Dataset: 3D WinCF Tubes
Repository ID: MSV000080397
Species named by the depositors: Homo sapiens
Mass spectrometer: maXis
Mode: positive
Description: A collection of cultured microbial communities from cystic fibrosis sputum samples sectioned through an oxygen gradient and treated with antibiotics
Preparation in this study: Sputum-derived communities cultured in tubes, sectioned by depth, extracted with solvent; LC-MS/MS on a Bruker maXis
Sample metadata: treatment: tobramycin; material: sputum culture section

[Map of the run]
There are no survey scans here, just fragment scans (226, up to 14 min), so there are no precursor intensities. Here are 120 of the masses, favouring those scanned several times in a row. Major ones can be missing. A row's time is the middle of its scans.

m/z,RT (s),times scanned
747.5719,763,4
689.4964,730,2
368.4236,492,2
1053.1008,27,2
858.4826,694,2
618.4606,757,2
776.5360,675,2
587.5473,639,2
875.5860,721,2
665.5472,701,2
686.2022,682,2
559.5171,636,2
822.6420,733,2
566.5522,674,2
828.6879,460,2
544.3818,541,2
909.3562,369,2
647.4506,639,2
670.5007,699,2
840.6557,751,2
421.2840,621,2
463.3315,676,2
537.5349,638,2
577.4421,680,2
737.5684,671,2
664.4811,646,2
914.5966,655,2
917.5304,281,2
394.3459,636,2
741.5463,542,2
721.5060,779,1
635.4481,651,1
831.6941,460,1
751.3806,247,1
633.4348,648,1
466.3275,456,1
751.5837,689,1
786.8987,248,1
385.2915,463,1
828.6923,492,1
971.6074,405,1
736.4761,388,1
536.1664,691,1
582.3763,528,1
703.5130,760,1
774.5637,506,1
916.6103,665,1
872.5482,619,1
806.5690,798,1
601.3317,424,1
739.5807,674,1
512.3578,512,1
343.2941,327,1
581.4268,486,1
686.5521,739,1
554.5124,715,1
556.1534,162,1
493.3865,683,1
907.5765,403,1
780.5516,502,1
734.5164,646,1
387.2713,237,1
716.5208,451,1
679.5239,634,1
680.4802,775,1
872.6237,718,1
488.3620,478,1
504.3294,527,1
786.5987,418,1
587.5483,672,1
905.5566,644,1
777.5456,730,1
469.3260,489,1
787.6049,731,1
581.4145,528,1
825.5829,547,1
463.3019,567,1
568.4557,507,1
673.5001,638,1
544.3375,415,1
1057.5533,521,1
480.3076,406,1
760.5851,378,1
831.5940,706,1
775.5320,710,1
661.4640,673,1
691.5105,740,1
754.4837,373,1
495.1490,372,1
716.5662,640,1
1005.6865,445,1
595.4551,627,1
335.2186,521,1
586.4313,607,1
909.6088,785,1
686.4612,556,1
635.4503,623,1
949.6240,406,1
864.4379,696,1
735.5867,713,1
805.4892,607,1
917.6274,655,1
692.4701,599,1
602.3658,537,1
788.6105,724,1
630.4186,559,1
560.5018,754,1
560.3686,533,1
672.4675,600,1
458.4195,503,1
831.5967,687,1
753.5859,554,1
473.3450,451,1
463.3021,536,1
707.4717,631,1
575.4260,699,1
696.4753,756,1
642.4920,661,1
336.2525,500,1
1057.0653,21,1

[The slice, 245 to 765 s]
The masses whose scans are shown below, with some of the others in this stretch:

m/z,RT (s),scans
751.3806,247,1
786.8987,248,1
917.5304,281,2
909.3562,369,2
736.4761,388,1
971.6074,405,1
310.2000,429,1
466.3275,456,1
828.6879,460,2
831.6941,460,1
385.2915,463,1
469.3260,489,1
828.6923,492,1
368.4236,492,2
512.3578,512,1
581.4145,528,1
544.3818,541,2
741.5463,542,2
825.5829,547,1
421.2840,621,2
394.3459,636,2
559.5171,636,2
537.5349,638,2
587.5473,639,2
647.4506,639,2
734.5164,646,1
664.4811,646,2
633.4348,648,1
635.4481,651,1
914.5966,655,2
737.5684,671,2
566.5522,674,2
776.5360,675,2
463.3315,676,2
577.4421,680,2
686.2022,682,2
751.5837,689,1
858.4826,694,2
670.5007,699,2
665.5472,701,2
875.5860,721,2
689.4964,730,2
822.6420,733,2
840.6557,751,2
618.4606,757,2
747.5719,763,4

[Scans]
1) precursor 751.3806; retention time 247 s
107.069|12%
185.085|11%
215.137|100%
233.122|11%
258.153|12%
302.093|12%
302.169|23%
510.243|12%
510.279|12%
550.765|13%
By mass alone: 107.069 C4H11O3+.

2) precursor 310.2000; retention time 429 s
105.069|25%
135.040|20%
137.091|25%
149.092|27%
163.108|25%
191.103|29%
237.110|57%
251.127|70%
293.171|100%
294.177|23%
Best ion formula, uncertain: C17H28NO4+. The call may need more than this one scan.

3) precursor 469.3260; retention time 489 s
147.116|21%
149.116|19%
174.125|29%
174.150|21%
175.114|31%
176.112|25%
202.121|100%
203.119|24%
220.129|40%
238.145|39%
By mass alone: 149.116 C7H17O3+, 147.116 C11H15+.

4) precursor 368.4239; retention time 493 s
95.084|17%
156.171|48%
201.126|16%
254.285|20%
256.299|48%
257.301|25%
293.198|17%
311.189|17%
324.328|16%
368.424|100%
C25H54N+; most likely C25H54N as [M]+. No structure assigned. Some main peaks are unassigned, so the spectrum may be mixed.

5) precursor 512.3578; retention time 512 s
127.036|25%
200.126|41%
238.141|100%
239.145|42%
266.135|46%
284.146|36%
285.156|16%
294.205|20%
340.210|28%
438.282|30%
Best ion formula, uncertain: C28H50NO7+.
Peaks: m/z 200.126 C10H18NO3+; m/z 238.141 C13H20NO3+; m/z 284.146 C14H22NO5+; m/z 294.205 C17H28NO3+; m/z 340.210 C18H30NO5+; m/z 438.282 C24H40NO6+ (loss of C4H10O)

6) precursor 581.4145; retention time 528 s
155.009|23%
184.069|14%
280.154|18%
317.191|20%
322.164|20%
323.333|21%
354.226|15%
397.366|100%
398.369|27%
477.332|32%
Unassigned.

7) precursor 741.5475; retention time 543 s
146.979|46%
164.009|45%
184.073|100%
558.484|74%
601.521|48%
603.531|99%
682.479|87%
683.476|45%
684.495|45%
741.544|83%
Best ion formula, uncertain: C39H79N2NaO7P+. This scan alone may not settle the call.
Peaks: m/z 164.009 C2H8NNaO4P+; m/z 682.479 C36H70NNaO7P+ (loss of C3H9N); m/z 683.476 C35H69N2NaO7P+ (loss of C4H10); m/z 684.495 C36H72NNaO7P+ (loss of C3H7N); m/z 741.544 C39H79N2NaO7P+ precursor

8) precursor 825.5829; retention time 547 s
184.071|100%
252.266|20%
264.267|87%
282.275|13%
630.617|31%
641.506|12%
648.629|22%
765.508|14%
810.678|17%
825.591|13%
Best ion formula, uncertain: C44H84NNaO9P+. The selected precursor is its M+1 isotope peak.

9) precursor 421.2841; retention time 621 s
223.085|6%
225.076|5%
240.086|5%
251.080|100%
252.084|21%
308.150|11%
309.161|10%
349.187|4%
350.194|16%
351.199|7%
C27H37N2O2+; most likely C27H36N2O2 as [M+H]+. No structure assigned. This scan alone may not settle the call.
Peaks: m/z 223.085 C14H11N2O+; m/z 251.080 C15H11N2O2+; m/z 309.161 C19H21N2O2+; m/z 349.187 C22H25N2O2+ (loss of C5H12)
Chance of each structure for C27H36N2O2 [M+H]+: 1-(2-ethylhexylamino)-4-(pentylamino)anthracene-9,10-dione, CCCCCNc1ccc(NCC(CC)CCCC)c2c1C(=O)c1ccccc1C2=O, p=27%; CCCCC(CC)CNc1ccc(NCCC(C)C)c2c1C(=O)c1ccccc1C2=O, p=14%; something else, p=59%

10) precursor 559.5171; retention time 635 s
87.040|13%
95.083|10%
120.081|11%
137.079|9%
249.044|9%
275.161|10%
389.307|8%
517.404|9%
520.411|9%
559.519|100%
Best ion formula, uncertain: C34H68N2NaO2+. Another ion of the same compound would help confirm this.

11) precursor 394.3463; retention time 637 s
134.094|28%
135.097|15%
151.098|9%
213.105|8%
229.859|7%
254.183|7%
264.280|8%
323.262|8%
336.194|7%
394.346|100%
Composition C28H44N+; not identified further. This scan alone may not settle the call.

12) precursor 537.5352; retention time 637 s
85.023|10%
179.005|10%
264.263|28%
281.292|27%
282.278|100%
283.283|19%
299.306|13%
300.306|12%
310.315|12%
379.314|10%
Best ion formula, uncertain: C34H69N2O2+. Some main peaks are unassigned, so the spectrum may be mixed.

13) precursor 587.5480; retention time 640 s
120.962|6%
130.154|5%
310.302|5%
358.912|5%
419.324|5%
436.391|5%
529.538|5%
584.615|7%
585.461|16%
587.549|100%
Composition C36H72N2NaO2+; not identified further. Another ion of the same compound would help confirm this.

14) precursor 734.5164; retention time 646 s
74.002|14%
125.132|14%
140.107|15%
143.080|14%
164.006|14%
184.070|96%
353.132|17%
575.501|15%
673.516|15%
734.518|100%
By mass alone: 125.132 C9H17+.

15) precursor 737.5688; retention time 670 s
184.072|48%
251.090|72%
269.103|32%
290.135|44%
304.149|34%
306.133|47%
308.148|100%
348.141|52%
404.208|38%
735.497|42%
Not annotated.

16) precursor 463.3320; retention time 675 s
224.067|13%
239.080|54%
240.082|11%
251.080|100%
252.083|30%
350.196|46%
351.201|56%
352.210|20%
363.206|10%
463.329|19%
Tentatively 1,4-bis(octylamino)anthracene-9,10-dione, CCCCCCCCNc1ccc(NCCCCCCCC)c2c1C(=O)c1ccccc1C2=O or a related isomer (C30H42N2O2, [M+H]+).
Peaks: m/z 239.080 C14H11N2O2+; m/z 251.080 C15H11N2O2+; m/z 363.206 C23H27N2O2+; m/z 463.329 C30H43N2O2+ precursor

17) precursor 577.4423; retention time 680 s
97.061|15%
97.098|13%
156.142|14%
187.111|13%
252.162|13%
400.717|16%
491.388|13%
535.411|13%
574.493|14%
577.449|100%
Best ion formula, uncertain: C35H61O6+. This scan alone may not settle the call. Some main peaks are unassigned, so the spectrum may be mixed.

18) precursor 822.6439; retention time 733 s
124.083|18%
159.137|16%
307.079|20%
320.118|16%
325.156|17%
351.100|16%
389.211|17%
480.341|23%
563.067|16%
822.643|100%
Best ion formula, uncertain: C46H89NNaO9+. Another ion of the same compound would help confirm this.

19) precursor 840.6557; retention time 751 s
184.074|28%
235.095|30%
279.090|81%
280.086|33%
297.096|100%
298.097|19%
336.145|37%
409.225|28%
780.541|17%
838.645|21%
Best ion formula, uncertain: C48H90NO10+. This scan alone may not settle the call.
Peaks: m/z 235.095 C13H15O4+; m/z 297.096 C14H17O7+; m/z 336.145 C17H22NO6+

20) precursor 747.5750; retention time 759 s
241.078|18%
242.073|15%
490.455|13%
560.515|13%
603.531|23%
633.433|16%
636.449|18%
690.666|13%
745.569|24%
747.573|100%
Best ion formula, uncertain: C43H80NaO8+. Another ion of the same compound would help confirm this.

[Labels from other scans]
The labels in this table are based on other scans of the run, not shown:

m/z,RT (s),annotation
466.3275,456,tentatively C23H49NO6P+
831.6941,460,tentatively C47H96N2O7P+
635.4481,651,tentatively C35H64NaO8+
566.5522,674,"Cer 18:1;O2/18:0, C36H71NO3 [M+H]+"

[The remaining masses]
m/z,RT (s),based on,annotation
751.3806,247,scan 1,no label
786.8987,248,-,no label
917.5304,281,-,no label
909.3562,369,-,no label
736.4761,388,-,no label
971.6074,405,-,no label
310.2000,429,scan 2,tentatively C17H28NO4+
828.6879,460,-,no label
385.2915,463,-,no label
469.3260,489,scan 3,no label
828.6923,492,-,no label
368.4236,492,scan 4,probably C25H54N [M]+ (the spectrum may be mixed)
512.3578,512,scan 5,tentatively C28H50NO7+
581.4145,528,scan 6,no label
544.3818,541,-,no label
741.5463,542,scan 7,tentatively C39H79N2NaO7P+
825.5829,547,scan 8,perhaps an isotope peak of C44H84NNaO9P+
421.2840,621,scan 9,probably C27H36N2O2 [M+H]+
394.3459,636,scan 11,probably C28H44N+
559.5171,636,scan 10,tentatively C34H68N2NaO2+
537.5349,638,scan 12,tentatively C34H69N2O2+ (the spectrum may be mixed)
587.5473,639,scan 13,probably C36H72N2NaO2+
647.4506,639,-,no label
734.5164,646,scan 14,no label
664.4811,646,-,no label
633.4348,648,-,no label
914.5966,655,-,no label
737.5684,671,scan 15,no label
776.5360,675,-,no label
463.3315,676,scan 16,"tentatively 1,4-bis(octylamino)anthracene-9,10-dione or an isomer, C30H42N2O2 [M+H]+, usually a lab contaminant"
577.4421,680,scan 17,tentatively C35H61O6+ (the spectrum may be mixed)
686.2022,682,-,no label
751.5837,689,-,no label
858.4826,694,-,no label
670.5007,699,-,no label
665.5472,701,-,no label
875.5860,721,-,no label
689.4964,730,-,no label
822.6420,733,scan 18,tentatively C46H89NNaO9+
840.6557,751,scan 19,tentatively C48H90NO10+
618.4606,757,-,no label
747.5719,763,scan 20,tentatively C43H80NaO8+